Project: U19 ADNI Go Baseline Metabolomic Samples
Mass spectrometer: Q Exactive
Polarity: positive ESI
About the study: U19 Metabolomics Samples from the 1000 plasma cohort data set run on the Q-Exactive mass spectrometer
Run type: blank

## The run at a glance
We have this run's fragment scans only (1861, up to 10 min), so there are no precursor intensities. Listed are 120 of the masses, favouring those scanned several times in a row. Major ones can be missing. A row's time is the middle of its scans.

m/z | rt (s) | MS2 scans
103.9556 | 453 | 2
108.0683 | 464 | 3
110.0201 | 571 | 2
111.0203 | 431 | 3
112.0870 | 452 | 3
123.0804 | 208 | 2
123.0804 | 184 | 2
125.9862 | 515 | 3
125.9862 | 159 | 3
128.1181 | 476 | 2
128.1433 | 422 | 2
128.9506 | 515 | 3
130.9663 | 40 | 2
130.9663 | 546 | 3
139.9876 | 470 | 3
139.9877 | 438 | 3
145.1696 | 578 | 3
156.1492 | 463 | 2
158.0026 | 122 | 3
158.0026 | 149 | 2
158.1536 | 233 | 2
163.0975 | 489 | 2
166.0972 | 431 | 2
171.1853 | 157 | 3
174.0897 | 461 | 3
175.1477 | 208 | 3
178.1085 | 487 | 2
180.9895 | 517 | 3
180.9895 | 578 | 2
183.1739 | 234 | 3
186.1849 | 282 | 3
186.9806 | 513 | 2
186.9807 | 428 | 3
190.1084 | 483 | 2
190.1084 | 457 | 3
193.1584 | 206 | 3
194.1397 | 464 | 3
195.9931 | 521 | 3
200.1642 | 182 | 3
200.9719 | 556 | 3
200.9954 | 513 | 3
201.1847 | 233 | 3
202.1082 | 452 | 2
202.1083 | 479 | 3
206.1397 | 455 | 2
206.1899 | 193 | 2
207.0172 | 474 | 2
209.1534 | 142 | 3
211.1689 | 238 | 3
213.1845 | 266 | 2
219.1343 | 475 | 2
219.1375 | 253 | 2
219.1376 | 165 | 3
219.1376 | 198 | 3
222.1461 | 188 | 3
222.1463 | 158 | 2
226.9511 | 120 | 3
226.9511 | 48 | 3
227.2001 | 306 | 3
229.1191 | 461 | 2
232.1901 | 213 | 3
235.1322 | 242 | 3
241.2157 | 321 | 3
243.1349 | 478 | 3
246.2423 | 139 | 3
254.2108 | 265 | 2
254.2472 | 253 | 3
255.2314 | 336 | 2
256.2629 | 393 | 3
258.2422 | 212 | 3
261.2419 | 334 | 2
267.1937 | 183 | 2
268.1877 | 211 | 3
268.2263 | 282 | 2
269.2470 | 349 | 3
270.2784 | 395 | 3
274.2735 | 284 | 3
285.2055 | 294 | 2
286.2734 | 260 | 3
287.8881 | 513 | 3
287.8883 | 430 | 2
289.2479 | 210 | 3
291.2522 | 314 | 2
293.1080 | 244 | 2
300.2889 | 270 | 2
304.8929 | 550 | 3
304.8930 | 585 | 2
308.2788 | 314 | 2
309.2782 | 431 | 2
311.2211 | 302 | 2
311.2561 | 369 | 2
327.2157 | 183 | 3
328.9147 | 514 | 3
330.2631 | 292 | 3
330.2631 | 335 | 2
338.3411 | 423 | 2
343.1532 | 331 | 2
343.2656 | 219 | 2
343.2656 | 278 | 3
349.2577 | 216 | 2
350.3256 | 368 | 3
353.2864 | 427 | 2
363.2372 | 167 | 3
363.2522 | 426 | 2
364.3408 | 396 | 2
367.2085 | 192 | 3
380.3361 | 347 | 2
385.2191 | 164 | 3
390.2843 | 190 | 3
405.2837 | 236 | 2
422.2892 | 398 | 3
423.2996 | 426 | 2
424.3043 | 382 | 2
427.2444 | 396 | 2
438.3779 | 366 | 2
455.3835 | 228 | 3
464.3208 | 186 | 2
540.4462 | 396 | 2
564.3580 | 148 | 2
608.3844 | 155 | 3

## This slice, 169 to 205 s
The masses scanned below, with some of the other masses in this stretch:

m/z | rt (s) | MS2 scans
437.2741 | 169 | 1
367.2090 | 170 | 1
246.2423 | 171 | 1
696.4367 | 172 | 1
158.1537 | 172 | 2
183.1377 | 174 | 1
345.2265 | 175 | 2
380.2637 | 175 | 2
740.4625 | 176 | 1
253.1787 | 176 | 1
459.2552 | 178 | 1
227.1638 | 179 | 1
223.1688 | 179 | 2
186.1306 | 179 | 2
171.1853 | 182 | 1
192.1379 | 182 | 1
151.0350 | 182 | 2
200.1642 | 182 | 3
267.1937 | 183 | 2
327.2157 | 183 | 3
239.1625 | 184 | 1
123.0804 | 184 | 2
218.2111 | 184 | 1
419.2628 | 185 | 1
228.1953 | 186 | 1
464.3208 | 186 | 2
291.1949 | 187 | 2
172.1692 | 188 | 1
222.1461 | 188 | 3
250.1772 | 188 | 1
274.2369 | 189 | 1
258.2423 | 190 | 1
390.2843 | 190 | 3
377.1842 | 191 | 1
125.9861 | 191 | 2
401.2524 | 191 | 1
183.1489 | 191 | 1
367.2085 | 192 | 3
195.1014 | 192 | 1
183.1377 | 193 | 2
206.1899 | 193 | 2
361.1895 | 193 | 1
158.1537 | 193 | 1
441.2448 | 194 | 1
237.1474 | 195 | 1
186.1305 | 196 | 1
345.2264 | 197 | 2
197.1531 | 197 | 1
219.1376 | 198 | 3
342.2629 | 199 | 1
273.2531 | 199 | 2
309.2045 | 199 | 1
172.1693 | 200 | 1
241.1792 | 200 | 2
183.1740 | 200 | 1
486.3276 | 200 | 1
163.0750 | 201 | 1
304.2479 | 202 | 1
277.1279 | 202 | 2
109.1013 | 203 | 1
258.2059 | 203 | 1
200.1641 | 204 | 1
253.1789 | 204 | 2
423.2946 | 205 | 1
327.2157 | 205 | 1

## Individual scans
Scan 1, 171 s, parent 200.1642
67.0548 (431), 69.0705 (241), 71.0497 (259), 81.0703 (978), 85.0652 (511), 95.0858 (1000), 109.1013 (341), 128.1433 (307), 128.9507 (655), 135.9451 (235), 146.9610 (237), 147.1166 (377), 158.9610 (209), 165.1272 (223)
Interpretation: Ion formula C11H22NO2+; adduct and structure open.
Fragment ions: m/z 165.1272 C11H17O+ loss of H2O + NH3; m/z 147.1166 C11H15+ loss of 2 H2O + NH3; m/z 109.1013 C8H13+ loss of C3H9NO2; m/z 95.0858 C7H11+ loss of C4H11NO2; m/z 85.0652 C5H9O+ loss of C6H13NO; m/z 81.0703 C6H9+ loss of C5H13NO2; m/z 71.0497 C4H7O+ loss of C7H15NO; m/z 69.0705 C5H9+ loss of C6H13NO2; m/z 67.0548 C5H7+ loss of C6H15NO2

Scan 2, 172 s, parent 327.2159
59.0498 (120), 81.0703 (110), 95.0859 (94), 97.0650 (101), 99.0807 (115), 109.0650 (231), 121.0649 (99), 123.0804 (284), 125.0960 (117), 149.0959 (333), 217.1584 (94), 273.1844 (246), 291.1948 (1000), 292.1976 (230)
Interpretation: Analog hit: FA 18:2;O3 | [M+H-H2O]+ | delta +15.9949 | +O. Ion formula C18H31O5+. The scaffold is a hypothesis.
Fragment ions: m/z 291.1948 C18H27O3+ loss of 2 H2O; m/z 273.1844 C18H25O2+ loss of 3 H2O; m/z 149.0959 C10H13O+ loss of C8H18O4; m/z 125.0960 C8H13O+; m/z 123.0804 C8H11O+; m/z 121.0649 C8H9O+; m/z 109.0650 C7H9O+; m/z 99.0807 C6H11O+; m/z 97.0650 C6H9O+; m/z 95.0859 C7H11+; m/z 81.0703 C6H9+

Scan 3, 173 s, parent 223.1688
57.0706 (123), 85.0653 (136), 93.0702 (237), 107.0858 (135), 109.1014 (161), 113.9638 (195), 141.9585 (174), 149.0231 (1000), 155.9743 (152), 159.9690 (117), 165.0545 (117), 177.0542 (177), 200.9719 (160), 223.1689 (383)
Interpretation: Ion formula C14H23O2+; adduct and structure open. Some main peaks are unassigned, so the spectrum may be mixed.

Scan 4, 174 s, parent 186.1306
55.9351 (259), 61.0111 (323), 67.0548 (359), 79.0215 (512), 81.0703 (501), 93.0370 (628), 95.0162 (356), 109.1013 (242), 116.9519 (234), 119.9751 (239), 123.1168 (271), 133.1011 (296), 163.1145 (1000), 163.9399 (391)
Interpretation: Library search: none. No confident formula. By mass alone: 109.1013 C8H13+, 81.0703 C6H9+.

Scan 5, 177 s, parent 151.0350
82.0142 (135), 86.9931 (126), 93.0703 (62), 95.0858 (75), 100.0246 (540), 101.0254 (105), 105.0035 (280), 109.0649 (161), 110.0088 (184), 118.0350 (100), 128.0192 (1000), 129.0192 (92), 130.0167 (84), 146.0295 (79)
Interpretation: Likely magnesium adduct ion: MgC5H7N2O2+.

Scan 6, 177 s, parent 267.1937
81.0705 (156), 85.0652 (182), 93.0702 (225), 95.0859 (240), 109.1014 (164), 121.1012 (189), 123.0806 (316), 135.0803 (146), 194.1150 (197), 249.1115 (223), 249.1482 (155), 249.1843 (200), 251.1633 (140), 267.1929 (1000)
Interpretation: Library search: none. No confident formula. Neutral losses: H2O to 249.1843. By mass alone: 135.0803 C9H11O+, 123.0806 C8H11O+, 85.0652 C5H9O+.

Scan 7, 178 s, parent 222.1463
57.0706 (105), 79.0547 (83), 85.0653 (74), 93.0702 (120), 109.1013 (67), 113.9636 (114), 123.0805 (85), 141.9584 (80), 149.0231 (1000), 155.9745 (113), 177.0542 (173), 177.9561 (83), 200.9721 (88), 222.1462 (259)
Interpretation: Ion formula probably C11H21NNaO2+. This ion alone may not settle the call. Some main peaks are unassigned, so the spectrum may be mixed.

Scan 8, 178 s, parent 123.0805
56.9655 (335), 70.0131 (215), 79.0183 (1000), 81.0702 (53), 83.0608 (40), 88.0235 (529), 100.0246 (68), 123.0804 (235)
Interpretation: Likely formula C8H10O ([M+H]+, ion C8H11O+).

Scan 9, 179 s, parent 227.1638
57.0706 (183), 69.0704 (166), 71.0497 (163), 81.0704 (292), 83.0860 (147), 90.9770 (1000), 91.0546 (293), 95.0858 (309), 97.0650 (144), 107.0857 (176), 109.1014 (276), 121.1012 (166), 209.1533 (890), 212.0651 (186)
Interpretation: Likely formula C13H22O3 ([M+H]+, ion C13H23O3+).
Fragment ions: m/z 209.1533 C13H21O2+ loss of H2O; m/z 109.1014 C8H13+ loss of C5H10O3; m/z 107.0857 C8H11+ loss of C5H12O3; m/z 97.0650 C6H9O+ loss of C7H14O2; m/z 95.0858 C7H11+ loss of C6H12O3; m/z 91.0546 C7H7+; m/z 83.0860 C6H11+ loss of C7H12O3; m/z 81.0704 C6H9+ loss of C7H14O3; m/z 71.0497 C4H7O+ loss of C9H16O2; m/z 69.0704 C5H9+ loss of C8H14O3; m/z 57.0706 C4H9+ loss of C9H14O3

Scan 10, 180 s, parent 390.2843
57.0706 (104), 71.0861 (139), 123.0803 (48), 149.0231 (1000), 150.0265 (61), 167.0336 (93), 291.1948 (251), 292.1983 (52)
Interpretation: Ion formula probably C20H40NO6+. This spectrum alone may not be enough to confirm it.
Fragment ions: m/z 291.1948 C18H27O3+; m/z 167.0336 C8H7O4+; m/z 149.0231 C8H5O3+; m/z 123.0803 C8H11O+; m/z 71.0861 C5H11+; m/z 57.0706 C4H9+

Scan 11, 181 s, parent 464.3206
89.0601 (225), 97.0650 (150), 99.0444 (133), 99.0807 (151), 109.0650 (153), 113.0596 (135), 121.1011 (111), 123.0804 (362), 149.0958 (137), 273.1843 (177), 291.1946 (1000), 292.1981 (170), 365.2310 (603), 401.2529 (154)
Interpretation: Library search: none. No confident formula. By mass alone: 149.0958 C10H13O+, 123.0804 C8H11O+, 113.0596 C6H9O2+, 109.0650 C7H9O+, 99.0807 C6H11O+, 99.0444 C5H7O2+, 97.0650 C6H9O+, 89.0601 C4H9O2+.

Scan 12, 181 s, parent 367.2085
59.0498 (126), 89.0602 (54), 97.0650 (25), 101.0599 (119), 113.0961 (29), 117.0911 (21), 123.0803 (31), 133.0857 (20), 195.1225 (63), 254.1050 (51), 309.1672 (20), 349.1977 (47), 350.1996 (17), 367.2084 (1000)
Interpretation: Likely formula C18H32O6 ([M+Na]+, ion C18H32NaO6+).
Fragment ions: m/z 367.2084 C18H32NaO6+ precursor; m/z 309.1672 C15H26NaO5+ loss of C3H6O; m/z 195.1225 C8H19O5+ loss of C10H13NaO; m/z 133.0857 C6H13O3+; m/z 123.0803 C8H11O+; m/z 117.0911 C6H13O2+; m/z 113.0961 C7H13O+; m/z 101.0599 C5H9O2+; m/z 97.0650 C6H9O+; m/z 89.0602 C4H9O2+; m/z 59.0498 C3H7O+

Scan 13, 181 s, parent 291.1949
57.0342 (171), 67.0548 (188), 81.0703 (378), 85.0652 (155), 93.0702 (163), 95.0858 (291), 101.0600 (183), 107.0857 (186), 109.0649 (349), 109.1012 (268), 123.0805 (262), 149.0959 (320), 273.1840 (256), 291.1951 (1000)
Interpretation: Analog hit: FA 18:3;O2 | [M+H-H2O]+ | delta -2.0157 | -H2. Ion formula C18H27O3+. Treat the relationship as a lead only.
Fragment ions: m/z 291.1951 C18H27O3+ precursor; m/z 149.0959 C10H13O+ loss of C8H14O2; m/z 123.0805 C8H11O+ loss of C10H16O2; m/z 109.1012 C8H13+ loss of C10H14O3; m/z 109.0649 C7H9O+ loss of C11H18O2; m/z 107.0857 C8H11+ loss of C10H16O3; m/z 95.0858 C7H11+ loss of C11H16O3; m/z 93.0702 C7H9+ loss of C11H18O3; m/z 85.0652 C5H9O+; m/z 81.0703 C6H9+; m/z 67.0548 C5H7+; m/z 57.0342 C3H5O+

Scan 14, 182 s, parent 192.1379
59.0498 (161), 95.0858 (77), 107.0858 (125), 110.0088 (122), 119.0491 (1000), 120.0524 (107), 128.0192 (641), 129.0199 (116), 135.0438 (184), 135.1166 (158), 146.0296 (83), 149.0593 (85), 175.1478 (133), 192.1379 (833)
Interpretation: Ion formula C12H18NO+; adduct and structure open. Class: Benzene and substituted derivatives.
Fragment ions: m/z 192.1379 C12H18NO+ precursor; m/z 119.0491 C8H7O+ loss of C4H11N; m/z 107.0858 C8H11+ loss of C4H7NO; m/z 95.0858 C7H11+ loss of C5H7NO; m/z 59.0498 C3H7O+ loss of C9H11N

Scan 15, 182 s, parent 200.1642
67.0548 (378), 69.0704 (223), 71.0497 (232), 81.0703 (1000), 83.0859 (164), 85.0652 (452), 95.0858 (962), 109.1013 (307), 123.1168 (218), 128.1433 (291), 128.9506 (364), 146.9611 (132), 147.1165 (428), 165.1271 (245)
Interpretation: Ion formula C11H22NO2+; adduct and structure open.
Fragment ions: m/z 165.1271 C11H17O+ loss of H2O + NH3; m/z 147.1165 C11H15+ loss of 2 H2O + NH3; m/z 109.1013 C8H13+ loss of C3H9NO2; m/z 95.0858 C7H11+ loss of C4H11NO2; m/z 85.0652 C5H9O+ loss of C6H13NO; m/z 83.0859 C6H11+ loss of C5H11NO2; m/z 81.0703 C6H9+ loss of C5H13NO2; m/z 71.0497 C4H7O+ loss of C7H15NO; m/z 69.0704 C5H9+ loss of C6H13NO2; m/z 67.0548 C5H7+ loss of C6H15NO2

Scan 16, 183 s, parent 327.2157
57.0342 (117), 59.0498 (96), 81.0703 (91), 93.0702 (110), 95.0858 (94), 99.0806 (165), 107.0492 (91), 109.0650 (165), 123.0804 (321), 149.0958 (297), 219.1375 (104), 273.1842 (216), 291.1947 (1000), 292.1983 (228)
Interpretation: Likely formula C18H30O5 ([M+H]+, ion C18H31O5+).
Fragment ions: m/z 273.1842 C18H25O2+ loss of 3 H2O; m/z 149.0958 C10H13O+ loss of C8H18O4; m/z 123.0804 C8H11O+; m/z 109.0650 C7H9O+; m/z 107.0492 C7H7O+; m/z 99.0806 C6H11O+; m/z 95.0858 C7H11+; m/z 93.0702 C7H9+; m/z 81.0703 C6H9+; m/z 59.0498 C3H7O+; m/z 57.0342 C3H5O+

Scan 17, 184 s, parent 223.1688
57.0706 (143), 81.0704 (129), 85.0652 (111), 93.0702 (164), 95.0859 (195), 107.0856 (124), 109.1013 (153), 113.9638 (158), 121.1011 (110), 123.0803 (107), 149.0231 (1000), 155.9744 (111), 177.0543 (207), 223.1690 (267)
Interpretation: Ion formula C14H23O2+; adduct and structure open. A better scan would help confirm this. Some main peaks are unassigned, so the spectrum may be mixed.

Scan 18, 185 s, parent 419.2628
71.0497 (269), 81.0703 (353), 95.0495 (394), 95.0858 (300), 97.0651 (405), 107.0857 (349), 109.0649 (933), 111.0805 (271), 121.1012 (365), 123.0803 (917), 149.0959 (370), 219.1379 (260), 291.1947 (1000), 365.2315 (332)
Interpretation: Ion formula probably C21H39O8+.
Possible structures for C21H38O8 [M+H]+ (probability): erythronolide A, CCC1OC(=O)C(C)C(O)C(C)C(O)C(C)(O)CC(C)C(=O)C(C)C(O)C1(C)O: 0.14; 6-Deoxy-8,17-dihydroxyerythronolide B, CCC1OC(=O)C(C)C(O)C(C)C(O)C(C)CC(O)(CO)C(=O)C(C)C(O)C1C: 0.08; none of these: 0.78
Fragment ions: m/z 365.2315 C21H33O5+ loss of 3 H2O; m/z 219.1379 C14H19O2+; m/z 149.0959 C10H13O+; m/z 123.0803 C8H11O+; m/z 111.0805 C7H11O+; m/z 109.0649 C7H9O+; m/z 107.0857 C8H11+; m/z 97.0651 C6H9O+; m/z 95.0858 C7H11+; m/z 95.0495 C6H7O+; m/z 81.0703 C6H9+; m/z 71.0497 C4H7O+

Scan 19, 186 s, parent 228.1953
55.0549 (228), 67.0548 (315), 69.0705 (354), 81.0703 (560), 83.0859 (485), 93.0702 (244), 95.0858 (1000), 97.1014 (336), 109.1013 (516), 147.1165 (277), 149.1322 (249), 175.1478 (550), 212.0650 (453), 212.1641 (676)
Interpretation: Ion formula C13H26NO2+; adduct and structure open. Class: Fatty Acyls.
Fragment ions: m/z 212.1641 C12H22NO2+ loss of CH4; m/z 175.1478 C13H19+ loss of 2 H2O + NH3; m/z 149.1322 C11H17+; m/z 147.1165 C11H15+; m/z 109.1013 C8H13+ loss of C5H13NO2; m/z 97.1014 C7H13+ loss of C6H13NO2; m/z 95.0858 C7H11+ loss of C6H15NO2; m/z 93.0702 C7H9+; m/z 83.0859 C6H11+ loss of C7H15NO2; m/z 81.0703 C6H9+ loss of C7H17NO2; m/z 69.0705 C5H9+ loss of C8H17NO2; m/z 67.0548 C5H7+ loss of C8H19NO2; m/z 55.0549 C4H7+ loss of C9H19NO2

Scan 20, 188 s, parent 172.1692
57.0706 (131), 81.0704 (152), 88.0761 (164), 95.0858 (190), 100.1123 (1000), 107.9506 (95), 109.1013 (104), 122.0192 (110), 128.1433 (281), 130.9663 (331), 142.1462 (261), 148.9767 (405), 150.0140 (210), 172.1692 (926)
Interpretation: Likely formula C10H21NO ([M+H]+, ion C10H22NO+).
Possible structures for C10H21NO [M+H]+ (probability): N,N-Dimethyloctanamide, CCCCCCCC(=O)N(C)C: 0.08; N-pentylpentanamide, CCCCCNC(=O)CCCC: 0.05; Decanamide, CCCCCCCCCC(N)=O: 0.05; none of these: 0.82
Fragment ions: m/z 172.1692 C10H22NO+ precursor; m/z 128.1433 C8H18N+ loss of C2H4O; m/z 109.1013 C8H13+; m/z 100.1123 C6H14N+ loss of C4H8O; m/z 95.0858 C7H11+; m/z 88.0761 C4H10NO+ loss of C6H12; m/z 81.0704 C6H9+; m/z 57.0706 C4H9+ loss of C6H13NO

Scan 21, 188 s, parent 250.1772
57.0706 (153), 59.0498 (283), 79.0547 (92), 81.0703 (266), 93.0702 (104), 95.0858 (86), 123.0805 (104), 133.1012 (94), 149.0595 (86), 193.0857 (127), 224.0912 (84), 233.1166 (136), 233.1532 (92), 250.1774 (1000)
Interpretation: Tentatively 13-aminotridec-8-enoic acid, NCCCCC=CCCCCCCC(=O)O or a related isomer (C13H25NO2, [M+Na]+). Class: Fatty Acyls. This ion alone may not settle the call.
Fragment ions: m/z 250.1774 C13H25NNaO2+ precursor; m/z 133.1012 C10H13+; m/z 123.0805 C8H11O+; m/z 95.0858 C7H11+ loss of C6H14NNaO2; m/z 93.0702 C7H9+; m/z 81.0703 C6H9+ loss of C7H16NNaO2; m/z 79.0547 C6H7+; m/z 59.0498 C3H7O+ loss of C10H18NNaO; m/z 57.0706 C4H9+ loss of C9H16NNaO2

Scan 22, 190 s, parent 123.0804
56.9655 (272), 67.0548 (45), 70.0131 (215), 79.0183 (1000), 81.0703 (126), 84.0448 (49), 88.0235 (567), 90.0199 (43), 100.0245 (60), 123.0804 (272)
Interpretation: Likely formula C8H10O ([M+H]+, ion C8H11O+).
Fragment ions: m/z 123.0804 C8H11O+ precursor; m/z 81.0703 C6H9+ loss of C2H2O; m/z 79.0183 C5H3O+ loss of C3H8; m/z 67.0548 C5H7+ loss of C3H4O

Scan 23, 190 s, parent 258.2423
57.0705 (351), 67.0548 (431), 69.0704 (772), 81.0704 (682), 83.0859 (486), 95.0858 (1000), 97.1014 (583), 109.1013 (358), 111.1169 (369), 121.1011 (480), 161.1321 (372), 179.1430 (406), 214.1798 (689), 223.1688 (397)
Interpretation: Ion formula C15H32NO2+; adduct and structure open.
Fragment ions: m/z 214.1798 C12H24NO2+ loss of C3H8; m/z 111.1169 C8H15+ loss of C7H17NO2; m/z 109.1013 C8H13+; m/z 97.1014 C7H13+ loss of C8H19NO2; m/z 95.0858 C7H11+; m/z 83.0859 C6H11+ loss of C9H21NO2; m/z 81.0704 C6H9+; m/z 69.0704 C5H9+ loss of C10H23NO2; m/z 67.0548 C5H7+; m/z 57.0705 C4H9+

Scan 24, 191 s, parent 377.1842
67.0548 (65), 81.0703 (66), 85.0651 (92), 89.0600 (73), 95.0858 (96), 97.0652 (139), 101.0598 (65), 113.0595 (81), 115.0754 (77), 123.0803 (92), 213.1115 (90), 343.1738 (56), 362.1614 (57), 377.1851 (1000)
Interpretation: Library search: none. Tentative formulas, best first: C15H29N4O5S+, score 0.24. By mass alone: 123.0803 C8H11O+, 115.0754 C6H11O2+, 113.0595 C6H9O2+, 101.0598 C5H9O2+, 97.0652 C6H9O+, 95.0858 C7H11+, 89.0600 C4H9O2+, 85.0651 C5H9O+, 81.0703 C6H9+, 67.0548 C5H7+.

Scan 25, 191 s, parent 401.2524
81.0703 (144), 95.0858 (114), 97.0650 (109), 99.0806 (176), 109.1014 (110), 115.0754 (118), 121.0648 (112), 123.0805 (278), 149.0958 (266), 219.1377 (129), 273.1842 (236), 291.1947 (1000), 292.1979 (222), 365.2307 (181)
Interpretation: Likely formula C21H36O7 ([M+H]+, ion C21H37O7+).
Fragment ions: m/z 219.1377 C14H19O2+; m/z 149.0958 C10H13O+; m/z 123.0805 C8H11O+; m/z 121.0648 C8H9O+; m/z 115.0754 C6H11O2+; m/z 109.1014 C8H13+; m/z 99.0806 C6H11O+; m/z 97.0650 C6H9O+; m/z 95.0858 C7H11+; m/z 81.0703 C6H9+

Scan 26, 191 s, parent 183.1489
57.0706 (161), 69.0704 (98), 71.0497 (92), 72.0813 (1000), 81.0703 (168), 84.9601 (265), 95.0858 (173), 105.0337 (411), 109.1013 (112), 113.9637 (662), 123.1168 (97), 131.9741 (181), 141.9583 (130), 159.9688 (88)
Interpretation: Ion formula probably C10H19N2O+. Some main peaks are unassigned, so the spectrum may be mixed.

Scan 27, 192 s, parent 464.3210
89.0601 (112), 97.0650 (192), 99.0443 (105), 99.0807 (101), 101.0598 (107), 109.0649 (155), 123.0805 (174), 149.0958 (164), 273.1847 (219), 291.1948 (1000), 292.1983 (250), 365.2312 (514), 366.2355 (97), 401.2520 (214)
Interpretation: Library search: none. No confident formula. By mass alone: 149.0958 C10H13O+, 123.0805 C8H11O+, 109.0649 C7H9O+, 101.0598 C5H9O2+, 99.0807 C6H11O+, 99.0443 C5H7O2+, 97.0650 C6H9O+, 89.0601 C4H9O2+.

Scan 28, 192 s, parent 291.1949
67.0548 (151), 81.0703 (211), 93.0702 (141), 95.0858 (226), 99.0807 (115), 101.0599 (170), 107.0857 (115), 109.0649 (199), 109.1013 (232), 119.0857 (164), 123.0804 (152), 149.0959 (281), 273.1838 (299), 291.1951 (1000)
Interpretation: Comes out with scan 16, and together they fit one molecule, C18H30O5, as [M+H]+ there and [M+H-2H2O]+ here. So this ion is probably C18H27O3+.
Fragment ions: m/z 291.1951 C18H27O3+ precursor; m/z 149.0959 C10H13O+ loss of C8H14O2; m/z 123.0804 C8H11O+ loss of C10H16O2; m/z 119.0857 C9H11+ loss of C9H16O3; m/z 109.1013 C8H13+ loss of C10H14O3; m/z 109.0649 C7H9O+ loss of C11H18O2; m/z 107.0857 C8H11+ loss of C10H16O3; m/z 101.0599 C5H9O2+ loss of C13H18O; m/z 99.0807 C6H11O+ loss of C12H16O2; m/z 95.0858 C7H11+ loss of C11H16O3; m/z 93.0702 C7H9+ loss of C11H18O3; m/z 81.0703 C6H9+; m/z 67.0548 C5H7+

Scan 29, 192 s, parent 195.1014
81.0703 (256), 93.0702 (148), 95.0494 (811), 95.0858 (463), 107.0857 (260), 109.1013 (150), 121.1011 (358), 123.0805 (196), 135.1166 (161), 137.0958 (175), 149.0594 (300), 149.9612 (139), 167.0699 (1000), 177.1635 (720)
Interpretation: Likely formula C11H14O3 ([M+H]+, ion C11H15O3+).
Fragment ions: m/z 167.0699 C9H11O3+ loss of C2H4; m/z 149.0594 C9H9O2+ loss of C2H6O; m/z 137.0958 C9H13O+ loss of C2H2O2; m/z 123.0805 C8H11O+ loss of C3H4O2; m/z 109.1013 C8H13+ loss of C3H2O3; m/z 107.0857 C8H11+ loss of C3H4O3; m/z 95.0858 C7H11+ loss of C4H4O3; m/z 95.0494 C6H7O+ loss of C5H8O2; m/z 93.0702 C7H9+ loss of C4H6O3; m/z 81.0703 C6H9+ loss of C5H6O3

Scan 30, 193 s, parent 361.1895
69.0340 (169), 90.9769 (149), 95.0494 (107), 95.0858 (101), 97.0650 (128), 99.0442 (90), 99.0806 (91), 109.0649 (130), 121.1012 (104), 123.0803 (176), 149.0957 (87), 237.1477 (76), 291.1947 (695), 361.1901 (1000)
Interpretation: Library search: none. No confident formula. By mass alone: 123.0803 C8H11O+, 109.0649 C7H9O+, 99.0806 C6H11O+, 99.0442 C5H7O2+, 97.0650 C6H9O+, 95.0858 C7H11+, 95.0494 C6H7O+, 69.0340 C4H5O+.

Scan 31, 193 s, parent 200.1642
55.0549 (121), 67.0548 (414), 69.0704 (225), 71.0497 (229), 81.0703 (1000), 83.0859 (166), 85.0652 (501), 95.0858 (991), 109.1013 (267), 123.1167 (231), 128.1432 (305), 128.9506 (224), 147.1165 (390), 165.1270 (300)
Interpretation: Ion formula C11H22NO2+; adduct and structure open.
Fragment ions: m/z 165.1270 C11H17O+ loss of H2O + NH3; m/z 147.1165 C11H15+ loss of 2 H2O + NH3; m/z 109.1013 C8H13+ loss of C3H9NO2; m/z 95.0858 C7H11+ loss of C4H11NO2; m/z 85.0652 C5H9O+ loss of C6H13NO; m/z 83.0859 C6H11+ loss of C5H11NO2; m/z 81.0703 C6H9+ loss of C5H13NO2; m/z 71.0497 C4H7O+ loss of C7H15NO; m/z 69.0704 C5H9+ loss of C6H13NO2; m/z 67.0548 C5H7+ loss of C6H15NO2; m/z 55.0549 C4H7+ loss of C7H15NO2

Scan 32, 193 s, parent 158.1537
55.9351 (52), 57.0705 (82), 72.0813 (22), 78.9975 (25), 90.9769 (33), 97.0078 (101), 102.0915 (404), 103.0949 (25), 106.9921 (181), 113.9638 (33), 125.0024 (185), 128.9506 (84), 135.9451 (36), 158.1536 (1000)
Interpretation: Ion formula C9H20NO+; adduct and structure open.

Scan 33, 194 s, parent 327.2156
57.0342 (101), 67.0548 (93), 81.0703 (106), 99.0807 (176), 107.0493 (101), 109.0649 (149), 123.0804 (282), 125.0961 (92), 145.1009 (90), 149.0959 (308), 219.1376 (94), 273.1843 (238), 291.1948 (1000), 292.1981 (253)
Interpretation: Likely formula C18H30O5 ([M+H]+, ion C18H31O5+).
Fragment ions: m/z 291.1948 C18H27O3+ loss of 2 H2O; m/z 273.1843 C18H25O2+ loss of 3 H2O; m/z 149.0959 C10H13O+ loss of C8H18O4; m/z 145.1009 C11H13+; m/z 125.0961 C8H13O+; m/z 123.0804 C8H11O+; m/z 109.0649 C7H9O+; m/z 107.0493 C7H7O+; m/z 99.0807 C6H11O+; m/z 81.0703 C6H9+; m/z 67.0548 C5H7+; m/z 57.0342 C3H5O+

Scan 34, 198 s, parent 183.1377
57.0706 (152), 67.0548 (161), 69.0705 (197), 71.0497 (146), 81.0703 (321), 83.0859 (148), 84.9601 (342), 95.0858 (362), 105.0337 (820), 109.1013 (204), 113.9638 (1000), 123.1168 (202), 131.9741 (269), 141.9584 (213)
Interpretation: Ion formula C11H19O2+; adduct and structure open. Some main peaks are unassigned, so the spectrum may be mixed.

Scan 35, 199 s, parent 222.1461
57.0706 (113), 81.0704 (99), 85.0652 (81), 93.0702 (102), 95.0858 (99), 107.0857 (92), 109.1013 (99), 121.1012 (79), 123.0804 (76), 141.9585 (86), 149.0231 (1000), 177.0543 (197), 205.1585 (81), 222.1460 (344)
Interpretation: Ion formula C11H21NNaO2+; adduct and structure open. This ion alone may not settle the call. Some main peaks are unassigned, so the spectrum may be mixed.

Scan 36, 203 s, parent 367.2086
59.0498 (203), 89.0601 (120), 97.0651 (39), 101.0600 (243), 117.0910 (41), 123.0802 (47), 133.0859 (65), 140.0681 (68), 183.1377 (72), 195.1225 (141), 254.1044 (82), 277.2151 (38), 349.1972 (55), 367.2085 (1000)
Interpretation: Likely formula C18H32O6 ([M+Na]+, ion C18H32NaO6+).
Fragment ions: m/z 367.2085 C18H32NaO6+ precursor; m/z 195.1225 C8H19O5+ loss of C10H13NaO; m/z 183.1377 C11H19O2+ loss of C7H13NaO4; m/z 133.0859 C6H13O3+; m/z 123.0802 C8H11O+; m/z 117.0910 C6H13O2+; m/z 101.0600 C5H9O2+; m/z 97.0651 C6H9O+; m/z 89.0601 C4H9O2+; m/z 59.0498 C3H7O+

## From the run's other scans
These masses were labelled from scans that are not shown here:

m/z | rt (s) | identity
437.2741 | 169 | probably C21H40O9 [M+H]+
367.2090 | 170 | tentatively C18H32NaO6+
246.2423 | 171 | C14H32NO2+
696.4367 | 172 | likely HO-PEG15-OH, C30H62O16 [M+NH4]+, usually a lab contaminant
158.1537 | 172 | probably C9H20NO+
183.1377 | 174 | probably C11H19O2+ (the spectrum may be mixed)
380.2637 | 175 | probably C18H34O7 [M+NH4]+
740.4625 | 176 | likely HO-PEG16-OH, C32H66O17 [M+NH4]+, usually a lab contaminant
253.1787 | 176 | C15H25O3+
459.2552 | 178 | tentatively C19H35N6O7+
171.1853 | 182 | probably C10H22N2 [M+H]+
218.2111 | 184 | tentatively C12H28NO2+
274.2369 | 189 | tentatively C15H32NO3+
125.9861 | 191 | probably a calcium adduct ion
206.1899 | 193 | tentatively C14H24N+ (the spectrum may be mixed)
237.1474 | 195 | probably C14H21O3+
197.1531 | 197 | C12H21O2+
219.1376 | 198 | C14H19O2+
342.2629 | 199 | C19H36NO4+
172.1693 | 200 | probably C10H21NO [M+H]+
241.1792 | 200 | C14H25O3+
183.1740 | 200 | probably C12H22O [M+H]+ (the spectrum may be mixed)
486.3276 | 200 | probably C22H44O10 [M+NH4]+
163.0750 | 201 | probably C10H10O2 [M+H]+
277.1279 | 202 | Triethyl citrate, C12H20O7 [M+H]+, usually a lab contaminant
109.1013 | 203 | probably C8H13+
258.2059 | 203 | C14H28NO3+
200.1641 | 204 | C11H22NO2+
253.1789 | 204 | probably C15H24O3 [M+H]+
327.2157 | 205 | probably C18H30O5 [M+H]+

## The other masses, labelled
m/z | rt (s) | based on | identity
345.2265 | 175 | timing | probably [M+H-H2O]+ of the molecule that gives 380.2637 (C18H34O7)
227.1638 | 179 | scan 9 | probably C13H22O3 [M+H]+
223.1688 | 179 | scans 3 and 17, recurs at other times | probably C14H23O2+ (the spectrum may be mixed) (perhaps background, or a peak's tail)
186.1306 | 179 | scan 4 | not assigned
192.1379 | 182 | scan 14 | C12H18NO+
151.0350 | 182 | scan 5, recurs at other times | probably a magnesium adduct ion (perhaps background, or a peak's tail)
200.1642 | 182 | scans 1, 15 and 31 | C11H22NO2+
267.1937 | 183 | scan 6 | not assigned
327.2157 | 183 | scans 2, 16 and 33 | probably C18H30O5 [M+H]+
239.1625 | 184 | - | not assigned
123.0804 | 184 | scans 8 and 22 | probably C8H10O [M+H]+
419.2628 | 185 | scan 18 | tentatively C21H39O8+
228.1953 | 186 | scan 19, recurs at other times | C13H26NO2+ (perhaps background, or a peak's tail)
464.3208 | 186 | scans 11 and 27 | not assigned
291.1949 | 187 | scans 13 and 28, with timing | probably [M+H-2H2O]+ of the molecule that gives 327.2157 (C18H30O5)
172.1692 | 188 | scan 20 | probably C10H21NO [M+H]+
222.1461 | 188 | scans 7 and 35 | tentatively C11H21NNaO2+ (the spectrum may be mixed)
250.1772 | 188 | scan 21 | tentatively 13-aminotridec-8-enoic acid or an isomer, C13H25NO2 [M+Na]+
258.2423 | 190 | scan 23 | C15H32NO2+
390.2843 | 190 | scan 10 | tentatively C20H40NO6+
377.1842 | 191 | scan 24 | not assigned
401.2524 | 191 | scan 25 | probably C21H36O7 [M+H]+
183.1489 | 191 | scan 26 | tentatively C10H19N2O+ (the spectrum may be mixed)
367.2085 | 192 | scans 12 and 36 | probably C18H32O6 [M+Na]+
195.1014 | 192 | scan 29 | probably C11H14O3 [M+H]+
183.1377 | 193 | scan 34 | probably C11H19O2+ (the spectrum may be mixed)
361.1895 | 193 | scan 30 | not assigned
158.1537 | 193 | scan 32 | probably C9H20NO+
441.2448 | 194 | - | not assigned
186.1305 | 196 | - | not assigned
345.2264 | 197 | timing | probably [M+H]+ of the molecule that gives 367.2085 (C18H32O6)
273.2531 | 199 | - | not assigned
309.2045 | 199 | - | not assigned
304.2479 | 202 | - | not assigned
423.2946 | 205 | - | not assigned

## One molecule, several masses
- At 175 s, 2 masses probably come from one molecule, C18H34O7: 380.2637 [M+NH4]+ and 345.2265 [M+H-H2O]+.
- At 183 s, 2 masses probably come from one molecule, C18H30O5: 327.2157 [M+H]+ and 291.1949 [M+H-2H2O]+.
- At 192 s, 2 masses probably come from one molecule, C18H32O6: 367.2085 [M+Na]+ and 345.2264 [M+H]+.